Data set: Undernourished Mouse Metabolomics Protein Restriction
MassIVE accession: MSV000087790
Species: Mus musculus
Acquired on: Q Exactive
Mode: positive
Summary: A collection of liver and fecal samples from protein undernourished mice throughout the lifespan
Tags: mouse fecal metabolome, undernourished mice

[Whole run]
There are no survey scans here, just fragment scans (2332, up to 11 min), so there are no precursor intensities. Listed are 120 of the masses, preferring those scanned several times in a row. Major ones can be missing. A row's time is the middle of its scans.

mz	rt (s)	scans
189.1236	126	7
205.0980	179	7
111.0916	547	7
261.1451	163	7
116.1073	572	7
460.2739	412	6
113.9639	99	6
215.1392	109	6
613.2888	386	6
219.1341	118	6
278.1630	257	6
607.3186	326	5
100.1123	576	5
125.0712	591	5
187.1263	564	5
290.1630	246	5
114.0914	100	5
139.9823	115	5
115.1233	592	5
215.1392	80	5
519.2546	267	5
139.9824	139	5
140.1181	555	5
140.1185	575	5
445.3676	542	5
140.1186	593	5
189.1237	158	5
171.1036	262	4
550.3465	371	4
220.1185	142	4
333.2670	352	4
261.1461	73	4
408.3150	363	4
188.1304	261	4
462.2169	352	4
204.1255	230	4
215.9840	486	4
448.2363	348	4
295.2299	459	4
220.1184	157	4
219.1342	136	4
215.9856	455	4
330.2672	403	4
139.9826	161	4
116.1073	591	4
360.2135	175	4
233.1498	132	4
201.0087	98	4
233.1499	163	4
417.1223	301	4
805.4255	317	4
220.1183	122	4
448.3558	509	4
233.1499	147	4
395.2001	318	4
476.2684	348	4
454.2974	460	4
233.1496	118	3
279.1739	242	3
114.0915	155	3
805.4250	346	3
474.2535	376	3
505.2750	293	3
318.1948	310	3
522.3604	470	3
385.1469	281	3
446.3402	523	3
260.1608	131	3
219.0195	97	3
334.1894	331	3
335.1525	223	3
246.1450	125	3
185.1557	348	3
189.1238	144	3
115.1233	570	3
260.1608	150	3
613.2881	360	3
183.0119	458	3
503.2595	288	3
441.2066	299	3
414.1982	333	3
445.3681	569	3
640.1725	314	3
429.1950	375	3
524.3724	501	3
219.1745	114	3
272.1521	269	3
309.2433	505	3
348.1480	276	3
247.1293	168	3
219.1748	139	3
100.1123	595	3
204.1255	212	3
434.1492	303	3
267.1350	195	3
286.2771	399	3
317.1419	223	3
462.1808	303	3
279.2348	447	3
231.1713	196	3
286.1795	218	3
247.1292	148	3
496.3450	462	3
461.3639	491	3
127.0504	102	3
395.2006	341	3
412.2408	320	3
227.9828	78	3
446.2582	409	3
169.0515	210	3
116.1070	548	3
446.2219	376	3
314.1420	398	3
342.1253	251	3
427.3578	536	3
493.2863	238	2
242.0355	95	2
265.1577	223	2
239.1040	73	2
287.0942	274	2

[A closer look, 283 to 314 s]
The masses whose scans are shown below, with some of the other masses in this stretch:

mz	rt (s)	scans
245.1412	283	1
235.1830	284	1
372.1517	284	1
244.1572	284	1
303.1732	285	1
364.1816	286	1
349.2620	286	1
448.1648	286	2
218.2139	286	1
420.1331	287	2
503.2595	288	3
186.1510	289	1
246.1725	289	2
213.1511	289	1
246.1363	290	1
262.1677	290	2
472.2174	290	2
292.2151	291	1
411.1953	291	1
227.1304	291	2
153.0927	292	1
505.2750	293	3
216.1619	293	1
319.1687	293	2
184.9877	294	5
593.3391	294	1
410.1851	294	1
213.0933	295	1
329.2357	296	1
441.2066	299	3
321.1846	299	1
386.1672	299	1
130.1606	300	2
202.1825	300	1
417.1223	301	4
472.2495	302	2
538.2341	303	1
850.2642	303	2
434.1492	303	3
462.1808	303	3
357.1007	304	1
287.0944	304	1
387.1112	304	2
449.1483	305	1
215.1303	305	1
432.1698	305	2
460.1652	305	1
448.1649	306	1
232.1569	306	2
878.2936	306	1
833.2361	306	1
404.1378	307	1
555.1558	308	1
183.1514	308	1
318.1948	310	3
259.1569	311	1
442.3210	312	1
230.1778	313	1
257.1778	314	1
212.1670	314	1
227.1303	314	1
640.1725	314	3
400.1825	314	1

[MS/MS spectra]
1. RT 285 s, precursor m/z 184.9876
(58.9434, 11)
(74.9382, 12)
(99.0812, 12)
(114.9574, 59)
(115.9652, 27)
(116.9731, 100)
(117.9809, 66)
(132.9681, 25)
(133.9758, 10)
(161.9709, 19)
Likely inorganic or metal-containing ion.

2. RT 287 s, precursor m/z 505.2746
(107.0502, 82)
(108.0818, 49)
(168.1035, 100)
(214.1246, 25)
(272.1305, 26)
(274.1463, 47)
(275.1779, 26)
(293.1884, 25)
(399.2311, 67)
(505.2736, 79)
Ion formula probably C30H37N2O5+.
Peak formulas, by exact mass: 505.2736: C30H37N2O5+ (precursor) | 274.1463: C16H20NO3+ | 272.1305: C16H18NO3+ | 214.1246: C14H16NO+ | 168.1035: C9H14NO2+ | 108.0818: C7H10N+ | 107.0502: C7H7O+

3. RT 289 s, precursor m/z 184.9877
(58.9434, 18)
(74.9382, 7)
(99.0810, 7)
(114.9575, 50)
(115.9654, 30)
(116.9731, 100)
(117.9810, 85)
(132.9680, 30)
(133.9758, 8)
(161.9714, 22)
Likely inorganic or metal-containing ion.

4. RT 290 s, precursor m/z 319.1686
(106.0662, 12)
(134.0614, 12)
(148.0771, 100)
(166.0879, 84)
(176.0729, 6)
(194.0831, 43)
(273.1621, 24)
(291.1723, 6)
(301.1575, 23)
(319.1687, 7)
Likely formula C17H22N2O4 ([M+H]+, ion C17H23N2O4+). A better scan would help confirm this.
Peak formulas, by exact mass: 319.1687: C17H23N2O4+ (precursor) | 301.1575: C17H21N2O3+ | 291.1723: C16H23N2O3+ | 273.1621: C16H21N2O2+ | 194.0831: C10H12NO3+ | 176.0729: C10H10NO2+ | 166.0879: C9H12NO2+ | 148.0771: C9H10NO+ | 134.0614: C8H8NO+ | 106.0662: C7H8N+

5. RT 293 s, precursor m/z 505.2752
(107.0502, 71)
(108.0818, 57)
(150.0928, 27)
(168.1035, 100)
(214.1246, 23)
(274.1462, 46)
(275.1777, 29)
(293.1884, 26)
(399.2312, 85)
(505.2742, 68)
Ion formula probably C30H37N2O5+. A better scan would help confirm this.
Peak formulas, by exact mass: 505.2742: C30H37N2O5+ (precursor) | 274.1462: C16H20NO3+ | 214.1246: C14H16NO+ | 168.1035: C9H14NO2+ | 150.0928: C9H12NO+ | 108.0818: C7H10N+ | 107.0502: C7H7O+

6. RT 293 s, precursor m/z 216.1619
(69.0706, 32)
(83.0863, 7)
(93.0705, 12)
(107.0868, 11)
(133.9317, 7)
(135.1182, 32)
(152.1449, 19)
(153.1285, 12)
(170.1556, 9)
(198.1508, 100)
Likely formula C11H21NO3 ([M+H]+, ion C11H22NO3+).
Candidates for C11H21NO3 [M+H]+, with the chance of each: 11-amino-11-oxoundecanoic acid, NC(=O)CCCCCCCCCC(=O)O (in silico) (19%) | 11-amino-2-oxoundecanoic acid, NCCCCCCCCCC(=O)C(=O)O (3%) | none of these (78%)
Peak formulas, by exact mass: 198.1508: C11H20NO2+ | 170.1556: C10H20NO+ | 153.1285: C10H17O+ | 152.1449: C10H18N+ | 135.1182: C10H15+ | 107.0868: C8H11+ | 93.0705: C7H9+ | 83.0863: C6H11+ | 69.0706: C5H9+

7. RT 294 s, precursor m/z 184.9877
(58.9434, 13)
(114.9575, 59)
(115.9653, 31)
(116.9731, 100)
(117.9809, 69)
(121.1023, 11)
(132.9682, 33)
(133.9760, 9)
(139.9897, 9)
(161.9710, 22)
Likely inorganic or metal-containing ion.

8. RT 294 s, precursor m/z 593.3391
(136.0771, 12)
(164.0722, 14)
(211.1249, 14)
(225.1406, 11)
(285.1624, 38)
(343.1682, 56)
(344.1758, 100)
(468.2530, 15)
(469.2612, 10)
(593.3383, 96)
Ion formula probably C33H45N4O6+. Likely class: Tetrapyrroles and derivatives. A better scan would help confirm this.
Candidates for C33H44N4O6 [M+H]+, with the chance of each: Urobilinogen, CCC1=C(C)C(Cc2[nH]c(Cc3[nH]c(CC4NC(=O)C(C)=C4CC)c(C)c3CCC(=O)O)c(CCC(=O)O)c2C)NC1=O (28%) | none of these (72%)
Peak formulas, by exact mass: 593.3383: C33H45N4O6+ (precursor) | 469.2612: C28H37O6+ | 344.1758: C22H22N3O+ | 225.1406: C15H17N2+ | 211.1249: C14H15N2+ | 164.0722: C9H10NO2+ | 136.0771: C8H10NO+

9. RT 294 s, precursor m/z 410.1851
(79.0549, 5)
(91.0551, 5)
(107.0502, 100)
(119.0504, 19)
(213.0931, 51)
Likely formula C20H24O8 ([M+NH4]+, ion C20H28NO8+). A better scan would help confirm this.
Peak formulas, by exact mass: 213.0931: C14H13O2+ | 119.0504: C8H7O+ | 107.0502: C7H7O+ | 91.0551: C7H7+ | 79.0549: C6H7+

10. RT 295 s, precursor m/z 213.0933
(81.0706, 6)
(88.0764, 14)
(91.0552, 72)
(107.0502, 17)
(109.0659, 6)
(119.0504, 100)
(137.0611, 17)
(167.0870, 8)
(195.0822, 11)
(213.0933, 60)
The ion is C14H13O2+.
Candidates, with the chance of each: stilbene-4,4'-diol, Oc1ccc(C=Cc2ccc(O)cc2)cc1 as [M+H]+ (15%) | 2-(hydroxymethyl)-6-[(4-hydroxyphenyl)methyl]phenol, OCc1cccc(Cc2ccc(O)cc2)c1O as [M+H-H2O]+ (7%) | OCc1ccc(O)c(Cc2ccc(O)cc2)c1 as [M+H-H2O]+ (4%) | none of these (74%)
Peak formulas, by exact mass: 213.0933: C14H13O2+ (precursor) | 195.0822: C14H11O+ | 167.0870: C13H11+ | 137.0611: C8H9O2+ | 119.0504: C8H7O+ | 109.0659: C7H9O+ | 107.0502: C7H7O+ | 91.0552: C7H7+ | 81.0706: C6H9+

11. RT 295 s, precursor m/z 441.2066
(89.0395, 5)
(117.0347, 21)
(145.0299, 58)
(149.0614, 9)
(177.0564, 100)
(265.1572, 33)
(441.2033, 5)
Likely Diferuloyl putrescine, COc1cc(C=CC(=O)NCCCCNC(=O)C=Cc2ccc(O)c(OC)c2)ccc1O (C24H28N2O6, [M+H]+). Likely class: Cinnamic acids and derivatives. A better scan would help confirm this.
Candidates for C24H28N2O6 [M+H]+, with the chance of each: Diferuloyl putrescine, COc1cc(C=CC(=O)NCCCCNC(=O)C=Cc2ccc(O)c(OC)c2)ccc1O (73%) | none of these (27%)
Peak formulas, by exact mass: 441.2033: C24H29N2O6+ (precursor) | 177.0564: C10H9O3+ feruloyl acylium | 149.0614: C9H9O2+ (piece *C=Cc1ccc(O)c(OC)c1) | 145.0299: C9H5O2+ | 117.0347: C8H5O+ | 89.0395: C7H5+

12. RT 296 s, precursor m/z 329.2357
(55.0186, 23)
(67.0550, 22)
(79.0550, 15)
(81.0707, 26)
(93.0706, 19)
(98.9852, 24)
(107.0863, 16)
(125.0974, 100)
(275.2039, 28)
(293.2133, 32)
Ion formula probably C18H33O5+. A better scan would help confirm this.
Peak formulas, by exact mass: 293.2133: C18H29O3+ | 275.2039: C18H27O2+ | 125.0974: C8H13O+ | 107.0863: C8H11+ | 93.0706: C7H9+ | 81.0707: C6H9+ | 79.0550: C6H7+ | 67.0550: C5H7+ | 55.0186: C3H3O+

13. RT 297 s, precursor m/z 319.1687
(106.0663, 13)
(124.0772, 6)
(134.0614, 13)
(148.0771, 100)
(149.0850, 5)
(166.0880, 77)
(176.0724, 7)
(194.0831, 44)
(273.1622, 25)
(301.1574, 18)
Likely formula C17H22N2O4 ([M+H]+, ion C17H23N2O4+). A better scan would help confirm this.
Peak formulas, by exact mass: 301.1574: C17H21N2O3+ | 273.1622: C16H21N2O2+ | 194.0831: C10H12NO3+ | 176.0724: C10H10NO2+ | 166.0880: C9H12NO2+ | 148.0771: C9H10NO+ | 134.0614: C8H8NO+ | 124.0772: C7H10NO+ | 106.0663: C7H8N+

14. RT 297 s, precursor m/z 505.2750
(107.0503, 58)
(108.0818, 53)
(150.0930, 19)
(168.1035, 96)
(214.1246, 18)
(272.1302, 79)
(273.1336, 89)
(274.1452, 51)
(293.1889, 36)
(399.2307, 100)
Ion formula probably C30H37N2O5+.
Peak formulas, by exact mass: 274.1452: C16H20NO3+ | 272.1302: C16H18NO3+ | 214.1246: C14H16NO+ | 168.1035: C9H14NO2+ | 150.0930: C9H12NO+ | 108.0818: C7H10N+ | 107.0503: C7H7O+

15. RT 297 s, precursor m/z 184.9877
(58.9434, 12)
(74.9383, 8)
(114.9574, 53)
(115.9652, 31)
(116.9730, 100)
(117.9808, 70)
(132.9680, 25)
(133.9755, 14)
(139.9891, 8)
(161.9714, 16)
Likely inorganic or metal-containing ion.

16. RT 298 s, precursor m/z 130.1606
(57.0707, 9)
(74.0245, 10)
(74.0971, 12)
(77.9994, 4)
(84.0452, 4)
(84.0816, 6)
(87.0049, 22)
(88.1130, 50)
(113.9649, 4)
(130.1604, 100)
The ion is C8H20N+. Likely class: Organonitrogen compounds.
Peak formulas, by exact mass: 130.1604: C8H20N+ (precursor) | 88.1130: C5H14N+ | 74.0971: C4H12N+ | 57.0707: C4H9+

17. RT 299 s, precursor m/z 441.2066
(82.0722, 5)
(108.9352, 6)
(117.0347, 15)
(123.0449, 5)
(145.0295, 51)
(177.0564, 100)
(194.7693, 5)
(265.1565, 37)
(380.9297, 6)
Tentatively Diferuloyl putrescine, COc1cc(C=CC(=O)NCCCCNC(=O)C=Cc2ccc(O)c(OC)c2)ccc1O (C24H28N2O6, [M+H]+). A better scan would help confirm this.
Candidates for C24H28N2O6 [M+H]+, with the chance of each: Diferuloyl putrescine, COc1cc(C=CC(=O)NCCCCNC(=O)C=Cc2ccc(O)c(OC)c2)ccc1O (67%) | none of these (33%)
Peak formulas, by exact mass: 177.0564: C10H9O3+ | 145.0295: C9H5O2+ | 123.0449: C7H7O2+ | 117.0347: C8H5O+

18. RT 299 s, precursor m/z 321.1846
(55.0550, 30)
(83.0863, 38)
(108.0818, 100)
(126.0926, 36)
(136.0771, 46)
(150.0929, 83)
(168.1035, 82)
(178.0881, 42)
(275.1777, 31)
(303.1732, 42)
Likely formula C17H24N2O4 ([M+H]+, ion C17H25N2O4+). A better scan would help confirm this.
Peak formulas, by exact mass: 303.1732: C17H23N2O3+ | 275.1777: C16H23N2O2+ | 178.0881: C10H12NO2+ | 168.1035: C9H14NO2+ | 150.0929: C9H12NO+ | 136.0771: C8H10NO+ | 126.0926: C7H12NO+ | 108.0818: C7H10N+ | 83.0863: C6H11+ | 55.0550: C4H7+

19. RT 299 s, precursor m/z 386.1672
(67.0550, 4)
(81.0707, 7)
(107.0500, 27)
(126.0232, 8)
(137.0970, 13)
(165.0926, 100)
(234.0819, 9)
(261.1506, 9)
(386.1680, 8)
The ion is C18H28NO6S+.
Peak formulas, by exact mass: 386.1680: C18H28NO6S+ (precursor) | 234.0819: C9H16NO4S+ | 165.0926: C10H13O2+ | 137.0970: C9H13O+ | 126.0232: C2H8NO3S+ | 107.0500: C7H7O+ | 81.0707: C6H9+ | 67.0550: C5H7+

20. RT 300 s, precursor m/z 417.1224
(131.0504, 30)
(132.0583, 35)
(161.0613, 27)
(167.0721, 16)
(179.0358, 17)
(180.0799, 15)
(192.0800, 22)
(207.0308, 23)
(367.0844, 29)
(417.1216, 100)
[M+H]+ of C21H20O9; a weak lead is Cleomiscosin C, COc1cc(C2Oc3c(OC)cc4ccc(=O)oc4c3OC2CO)cc(OC)c1O or something close to it. Likely class: Coumarinolignans. A better scan would help confirm this.
Candidates for C21H20O9 [M+H]+, with the chance of each: Cleomiscosin C, COc1cc(C2Oc3c(OC)cc4ccc(=O)oc4c3OC2CO)cc(OC)c1O (35%) | Clemiscosin D, COc1cc(C2Oc3c(c(OC)cc4ccc(=O)oc34)OC2CO)cc(OC)c1O (16%) | none of these (49%)
Peak formulas, by exact mass: 417.1216: C21H21O9+ (precursor) | 367.0844: C20H15O7+ | 207.0308: C10H7O5+ | 179.0358: C9H7O4+ | 167.0721: C9H11O3+ | 161.0613: C10H9O2+ | 131.0504: C9H7O+

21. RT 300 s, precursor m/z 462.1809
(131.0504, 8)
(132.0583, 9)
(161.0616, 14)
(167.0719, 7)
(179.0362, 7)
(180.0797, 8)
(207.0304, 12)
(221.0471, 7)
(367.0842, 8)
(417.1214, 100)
Likely formula C23H24O9 ([M+NH4]+, ion C23H28NO9+).
Candidates for C23H24O9 [M+NH4]+, with the chance of each: CCOc1c(OC)cc(C2Oc3c(OC)cc4ccc(=O)oc4c3OC2CO)cc1OC (in silico) (18%) | none of these (82%)
Peak formulas, by exact mass: 417.1214: C21H21O9+ | 367.0842: C20H15O7+ | 221.0471: C11H9O5+ | 207.0304: C10H7O5+ | 180.0797: C13H10N+ | 179.0362: C9H7O4+ | 167.0719: C9H11O3+ | 161.0616: C10H9O2+ | 131.0504: C9H7O+

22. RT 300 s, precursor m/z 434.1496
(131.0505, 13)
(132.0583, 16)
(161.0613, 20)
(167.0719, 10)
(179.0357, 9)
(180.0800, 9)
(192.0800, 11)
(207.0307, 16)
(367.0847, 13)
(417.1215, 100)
Comes out with scan 20, and together they fit one molecule, C21H20O9, as [M+H]+ there and [M+NH4]+ here. [M+NH4]+ of C21H20O9; a weak lead is Cleomiscosin C, COc1cc(C2Oc3c(OC)cc4ccc(=O)oc4c3OC2CO)cc(OC)c1O or something close to it. A better scan would help confirm this.
Candidates for C21H20O9 [M+NH4]+, with the chance of each: Cleomiscosin C, COc1cc(C2Oc3c(OC)cc4ccc(=O)oc4c3OC2CO)cc(OC)c1O (19%) | Clemiscosin D, COc1cc(C2Oc3c(c(OC)cc4ccc(=O)oc34)OC2CO)cc(OC)c1O (5%) | none of these (76%)
Peak formulas, by exact mass: 417.1215: C21H21O9+ | 367.0847: C20H15O7+ | 207.0307: C10H7O5+ | 192.0800: C14H10N+ | 180.0800: C13H10N+ | 179.0357: C9H7O4+ | 167.0719: C9H11O3+ | 161.0613: C10H9O2+ | 131.0505: C9H7O+

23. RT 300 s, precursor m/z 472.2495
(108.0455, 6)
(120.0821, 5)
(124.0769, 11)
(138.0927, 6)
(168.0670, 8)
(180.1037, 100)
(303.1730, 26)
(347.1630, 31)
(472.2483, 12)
Ion formula probably C25H34N3O6+. A better scan would help confirm this.
Peak formulas, by exact mass: 472.2483: C25H34N3O6+ (precursor) | 180.1037: C10H14NO2+ | 168.0670: C8H10NO3+ | 138.0927: C8H12NO+ | 124.0769: C7H10NO+ | 120.0821: C8H10N+ | 108.0455: C6H6NO+

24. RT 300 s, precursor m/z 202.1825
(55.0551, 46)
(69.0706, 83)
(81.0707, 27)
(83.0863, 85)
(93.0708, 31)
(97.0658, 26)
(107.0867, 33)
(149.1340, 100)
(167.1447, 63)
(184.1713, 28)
The ion is C11H24NO2+. A better scan would help confirm this.
Peak formulas, by exact mass: 184.1713: C11H22NO+ | 167.1447: C11H19O+ | 149.1340: C11H17+ | 107.0867: C8H11+ | 97.0658: C6H9O+ | 93.0708: C7H9+ | 83.0863: C6H11+ | 81.0707: C6H9+ | 69.0706: C5H9+ | 55.0551: C4H7+

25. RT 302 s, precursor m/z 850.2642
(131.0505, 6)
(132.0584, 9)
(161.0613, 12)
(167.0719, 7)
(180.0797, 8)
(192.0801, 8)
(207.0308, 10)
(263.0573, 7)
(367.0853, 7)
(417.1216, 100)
Elutes with scan 20, and together they fit one molecule, C21H20O9, as [M+H]+ there and [2M+NH4]+ here. So this ion is probably C42H44NO18+.
Peak formulas, by exact mass: 263.0573: C13H11O6+ | 207.0308: C10H7O5+ | 192.0801: C14H10N+ | 180.0797: C13H10N+ | 167.0719: C9H11O3+ | 161.0613: C10H9O2+ | 131.0505: C9H7O+

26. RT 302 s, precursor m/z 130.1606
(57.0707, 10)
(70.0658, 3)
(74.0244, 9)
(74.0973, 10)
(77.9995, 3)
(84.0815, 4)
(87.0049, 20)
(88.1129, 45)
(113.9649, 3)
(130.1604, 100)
The ion is C8H20N+. Likely class: Organonitrogen compounds. A better scan would help confirm this.
Peak formulas, by exact mass: 130.1604: C8H20N+ (precursor) | 88.1129: C5H14N+ | 74.0973: C4H12N+ | 57.0707: C4H9+

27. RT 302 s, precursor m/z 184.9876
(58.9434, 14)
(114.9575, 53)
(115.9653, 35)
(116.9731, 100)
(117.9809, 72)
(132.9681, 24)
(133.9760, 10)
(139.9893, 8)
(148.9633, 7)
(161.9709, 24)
Likely inorganic or metal-containing ion.

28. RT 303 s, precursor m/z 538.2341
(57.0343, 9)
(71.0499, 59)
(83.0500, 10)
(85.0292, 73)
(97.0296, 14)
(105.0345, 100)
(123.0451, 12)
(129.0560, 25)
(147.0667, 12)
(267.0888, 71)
Likely formula C26H32O11 ([M+NH4]+, ion C26H36NO11+).
Peak formulas, by exact mass: 267.0888: C13H15O6+ | 147.0667: C6H11O4+ | 129.0560: C6H9O3+ | 123.0451: C7H7O2+ | 105.0345: C7H5O+ | 97.0296: C5H5O2+ | 85.0292: C4H5O2+ | 83.0500: C5H7O+ | 71.0499: C4H7O+ | 57.0343: C3H5O+

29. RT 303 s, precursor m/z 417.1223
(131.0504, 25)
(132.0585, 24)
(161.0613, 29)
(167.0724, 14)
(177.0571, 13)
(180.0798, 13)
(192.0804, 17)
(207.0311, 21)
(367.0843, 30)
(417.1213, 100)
[M+H]+ of C21H20O9; a weak lead is Cleomiscosin C, COc1cc(C2Oc3c(OC)cc4ccc(=O)oc4c3OC2CO)cc(OC)c1O or something close to it. Likely class: Coumarinolignans. A better scan would help confirm this.
Candidates for C21H20O9 [M+H]+, with the chance of each: Cleomiscosin C, COc1cc(C2Oc3c(OC)cc4ccc(=O)oc4c3OC2CO)cc(OC)c1O (39%) | Clemiscosin D, COc1cc(C2Oc3c(c(OC)cc4ccc(=O)oc34)OC2CO)cc(OC)c1O (18%) | COc1cc2ccc(=O)oc2c2c1OC(CO)C(c1ccc(O)c(OC)c1OC)O2 (3%) | none of these (40%)
Peak formulas, by exact mass: 417.1213: C21H21O9+ (precursor) | 367.0843: C20H15O7+ | 207.0311: C10H7O5+ | 177.0571: C10H9O3+ | 167.0724: C9H11O3+ | 161.0613: C10H9O2+ | 131.0504: C9H7O+

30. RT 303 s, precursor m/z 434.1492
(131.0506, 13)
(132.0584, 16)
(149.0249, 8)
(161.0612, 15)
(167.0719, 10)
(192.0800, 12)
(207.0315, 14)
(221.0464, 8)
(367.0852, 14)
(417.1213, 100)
Elutes with scan 20, and together they fit one molecule, C21H20O9, as [M+H]+ there and [M+NH4]+ here. [M+NH4]+ of C21H20O9; a weak lead is Cleomiscosin C, COc1cc(C2Oc3c(OC)cc4ccc(=O)oc4c3OC2CO)cc(OC)c1O or something close to it. A better scan would help confirm this.
Candidates for C21H20O9 [M+NH4]+, with the chance of each: Cleomiscosin C, COc1cc(C2Oc3c(OC)cc4ccc(=O)oc4c3OC2CO)cc(OC)c1O (19%) | Clemiscosin D, COc1cc(C2Oc3c(c(OC)cc4ccc(=O)oc34)OC2CO)cc(OC)c1O (5%) | none of these (76%)
Peak formulas, by exact mass: 417.1213: C21H21O9+ | 367.0852: C20H15O7+ | 221.0464: C11H9O5+ | 192.0800: C14H10N+ | 167.0719: C9H11O3+ | 161.0612: C10H9O2+ | 149.0249: C8H5O3+ | 131.0506: C9H7O+

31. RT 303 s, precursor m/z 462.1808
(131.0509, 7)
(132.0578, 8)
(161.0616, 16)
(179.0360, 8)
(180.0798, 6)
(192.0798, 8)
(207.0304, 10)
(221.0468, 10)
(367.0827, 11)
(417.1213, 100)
Likely formula C23H24O9 ([M+NH4]+, ion C23H28NO9+).
Candidates for C23H24O9 [M+NH4]+, with the chance of each: CCOc1c(OC)cc(C2Oc3c(OC)cc4ccc(=O)oc4c3OC2CO)cc1OC (in silico) (18%) | none of these (82%)
Peak formulas, by exact mass: 417.1213: C21H21O9+ | 367.0827: C20H15O7+ | 221.0468: C11H9O5+ | 207.0304: C10H7O5+ | 192.0798: C14H10N+ | 180.0798: C13H10N+ | 179.0360: C9H7O4+ | 161.0616: C10H9O2+ | 131.0509: C9H7O+

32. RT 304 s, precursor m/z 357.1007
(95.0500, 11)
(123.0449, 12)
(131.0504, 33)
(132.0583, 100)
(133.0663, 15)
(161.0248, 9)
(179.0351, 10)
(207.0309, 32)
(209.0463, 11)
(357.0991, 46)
Ranked ion formulas (unconfirmed): C19H17O7+, score 0.43; C16H21O7S+, score 0.15.

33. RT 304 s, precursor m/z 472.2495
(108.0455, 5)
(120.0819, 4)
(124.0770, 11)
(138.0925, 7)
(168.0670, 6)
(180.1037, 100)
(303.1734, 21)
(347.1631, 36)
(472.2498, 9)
Ion formula probably C25H34N3O6+. A better scan would help confirm this.
Peak formulas, by exact mass: 472.2498: C25H34N3O6+ (precursor) | 180.1037: C10H14NO2+ | 168.0670: C8H10NO3+ | 138.0925: C8H12NO+ | 124.0770: C7H10NO+ | 120.0819: C8H10N+ | 108.0455: C6H6NO+

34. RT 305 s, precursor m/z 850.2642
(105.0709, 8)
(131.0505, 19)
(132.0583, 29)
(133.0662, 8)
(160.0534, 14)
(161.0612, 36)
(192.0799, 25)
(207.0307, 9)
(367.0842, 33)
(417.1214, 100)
Appears at about the same time as scan 20, and together they fit one molecule, C21H20O9, as [M+H]+ there and [2M+NH4]+ here. So this ion is probably C42H44NO18+.
Peak formulas, by exact mass: 207.0307: C10H7O5+ | 192.0799: C14H10N+ | 161.0612: C10H9O2+ | 133.0662: C9H9O+ | 131.0505: C9H7O+ | 105.0709: C8H9+

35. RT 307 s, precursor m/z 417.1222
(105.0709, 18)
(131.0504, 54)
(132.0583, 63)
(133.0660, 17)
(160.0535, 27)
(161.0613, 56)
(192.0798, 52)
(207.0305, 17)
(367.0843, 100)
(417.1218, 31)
Likely formula C21H20O9 ([M+H]+, ion C21H21O9+). Likely class: Coumarinolignans.
Candidates for C21H20O9 [M+H]+, with the chance of each: Cleomiscosin C, COc1cc(C2Oc3c(OC)cc4ccc(=O)oc4c3OC2CO)cc(OC)c1O (43%) | Clemiscosin D, COc1cc(C2Oc3c(c(OC)cc4ccc(=O)oc34)OC2CO)cc(OC)c1O (20%) | COc1cc2ccc(=O)oc2c2c1OC(CO)C(c1ccc(O)c(OC)c1OC)O2 (3%) | none of these (34%)
Peak formulas, by exact mass: 417.1218: C21H21O9+ (precursor) | 367.0843: C20H15O7+ | 207.0305: C10H7O5+ | 161.0613: C10H9O2+ | 133.0660: C9H9O+ | 131.0504: C9H7O+ | 105.0709: C8H9+

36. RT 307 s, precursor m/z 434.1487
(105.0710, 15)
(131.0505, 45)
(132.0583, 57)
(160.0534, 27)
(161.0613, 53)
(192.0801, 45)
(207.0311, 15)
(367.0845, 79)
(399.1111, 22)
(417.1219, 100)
Appears at about the same time as scan 20, and together they fit one molecule, C21H20O9, as [M+H]+ there and [M+NH4]+ here. So this ion is probably C21H24NO9+.
Peak formulas, by exact mass: 417.1219: C21H21O9+ | 399.1111: C21H19O8+ | 367.0845: C20H15O7+ | 207.0311: C10H7O5+ | 192.0801: C14H10N+ | 161.0613: C10H9O2+ | 131.0505: C9H7O+ | 105.0710: C8H9+

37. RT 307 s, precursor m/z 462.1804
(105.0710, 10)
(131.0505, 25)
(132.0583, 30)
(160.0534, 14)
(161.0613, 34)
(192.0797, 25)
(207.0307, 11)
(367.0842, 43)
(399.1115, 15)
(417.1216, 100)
Ion formula probably C23H28NO9+. A better scan would help confirm this.
Peak formulas, by exact mass: 417.1216: C21H21O9+ | 399.1115: C21H19O8+ | 367.0842: C20H15O7+ | 207.0307: C10H7O5+ | 192.0797: C14H10N+ | 161.0613: C10H9O2+ | 131.0505: C9H7O+ | 105.0710: C8H9+

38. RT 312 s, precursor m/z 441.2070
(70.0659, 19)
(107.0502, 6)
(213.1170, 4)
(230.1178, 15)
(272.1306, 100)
Small ions: 70.0659 C4H8N+. Often a marker: 70.0659 (proline immonium); isomers are possible. Ranked ion formulas (unconfirmed): C24H30ClN4O2+, score 0.10.

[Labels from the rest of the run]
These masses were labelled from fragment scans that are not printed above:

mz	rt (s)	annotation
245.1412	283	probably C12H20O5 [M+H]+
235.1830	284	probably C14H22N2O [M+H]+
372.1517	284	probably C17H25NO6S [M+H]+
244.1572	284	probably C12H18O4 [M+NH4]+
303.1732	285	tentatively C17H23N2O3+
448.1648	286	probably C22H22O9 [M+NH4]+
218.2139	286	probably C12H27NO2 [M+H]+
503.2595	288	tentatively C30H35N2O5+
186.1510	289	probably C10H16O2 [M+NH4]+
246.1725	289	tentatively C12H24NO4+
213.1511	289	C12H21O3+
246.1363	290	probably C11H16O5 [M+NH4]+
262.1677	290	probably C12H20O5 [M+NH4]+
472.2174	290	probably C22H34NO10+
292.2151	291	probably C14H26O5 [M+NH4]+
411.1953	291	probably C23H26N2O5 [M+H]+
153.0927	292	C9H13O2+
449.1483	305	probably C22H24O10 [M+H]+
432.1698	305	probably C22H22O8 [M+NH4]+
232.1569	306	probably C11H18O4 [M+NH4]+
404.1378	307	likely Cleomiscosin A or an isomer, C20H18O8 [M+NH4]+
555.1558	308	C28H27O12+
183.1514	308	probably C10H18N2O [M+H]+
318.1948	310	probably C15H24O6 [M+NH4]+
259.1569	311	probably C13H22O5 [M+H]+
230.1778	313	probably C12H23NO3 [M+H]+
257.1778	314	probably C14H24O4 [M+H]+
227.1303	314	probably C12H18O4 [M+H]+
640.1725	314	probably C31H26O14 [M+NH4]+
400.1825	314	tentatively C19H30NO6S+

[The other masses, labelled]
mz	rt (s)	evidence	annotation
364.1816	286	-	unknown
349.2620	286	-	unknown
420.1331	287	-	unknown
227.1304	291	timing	probably [M+H-H2O]+ of the molecule that gives 262.1677 (C12H20O5)
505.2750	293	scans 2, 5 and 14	tentatively C30H37N2O5+
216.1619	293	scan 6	probably C11H21NO3 [M+H]+
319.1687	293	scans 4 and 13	probably C17H22N2O4 [M+H]+
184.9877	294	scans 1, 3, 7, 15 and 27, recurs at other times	probably an inorganic or metal-containing ion (perhaps background, or a peak's tail)
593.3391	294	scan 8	tentatively C33H45N4O6+
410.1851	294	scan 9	probably C20H24O8 [M+NH4]+
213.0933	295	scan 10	C14H13O2+
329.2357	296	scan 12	tentatively C18H33O5+
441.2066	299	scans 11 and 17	likely Diferuloyl putrescine, C24H28N2O6 [M+H]+
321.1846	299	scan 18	probably C17H24N2O4 [M+H]+
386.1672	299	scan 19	C18H28NO6S+
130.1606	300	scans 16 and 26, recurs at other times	C8H20N+ (perhaps background, or a peak's tail)
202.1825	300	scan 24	probably C11H24NO2+
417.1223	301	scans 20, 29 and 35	tentatively Cleomiscosin C or an isomer, C21H20O9 [M+H]+
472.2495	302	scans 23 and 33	tentatively C25H34N3O6+
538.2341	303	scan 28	probably C26H32O11 [M+NH4]+
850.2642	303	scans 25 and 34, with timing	probably [2M+NH4]+ of the molecule that gives 417.1223 (tentatively Cleomiscosin C or an isomer)
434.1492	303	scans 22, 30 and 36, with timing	probably [M+NH4]+ of the molecule that gives 417.1223 (tentatively Cleomiscosin C or an isomer)
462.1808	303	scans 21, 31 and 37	probably C23H24O9 [M+NH4]+
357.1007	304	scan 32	unknown
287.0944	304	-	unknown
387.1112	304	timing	probably [M+H]+ of the molecule that gives 404.1378 (likely Cleomiscosin A or an isomer)
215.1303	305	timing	probably [M+H]+ of the molecule that gives 232.1569 (C11H18O4)
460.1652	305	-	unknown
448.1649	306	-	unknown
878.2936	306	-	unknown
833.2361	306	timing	probably [2M+H]+ of the molecule that gives 417.1223 (tentatively Cleomiscosin C or an isomer)
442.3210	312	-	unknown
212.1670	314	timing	probably [M+H-H2O]+ of the molecule that gives 230.1778 (C12H23NO3)

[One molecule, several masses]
- At 290 s, 2 masses probably come from one molecule, C12H20O5: 262.1677 [M+NH4]+ and 227.1304 [M+H-H2O]+.
- At 301 s, 4 masses probably come from one molecule, tentatively Cleomiscosin C or an isomer (C21H20O9): 417.1223 [M+H]+, 434.1492 [M+NH4]+, 833.2361 [2M+H]+ and 850.2642 [2M+NH4]+.
- At 306 s, 2 masses probably come from one molecule, C11H18O4: 232.1569 [M+NH4]+ and 215.1303 [M+H]+.
- At 307 s, 2 masses probably come from one molecule, likely Cleomiscosin A or an isomer (C20H18O8): 404.1378 [M+NH4]+ and 387.1112 [M+H]+.
- At 313 s, 2 masses probably come from one molecule, C12H23NO3: 230.1778 [M+H]+ and 212.1670 [M+H-H2O]+.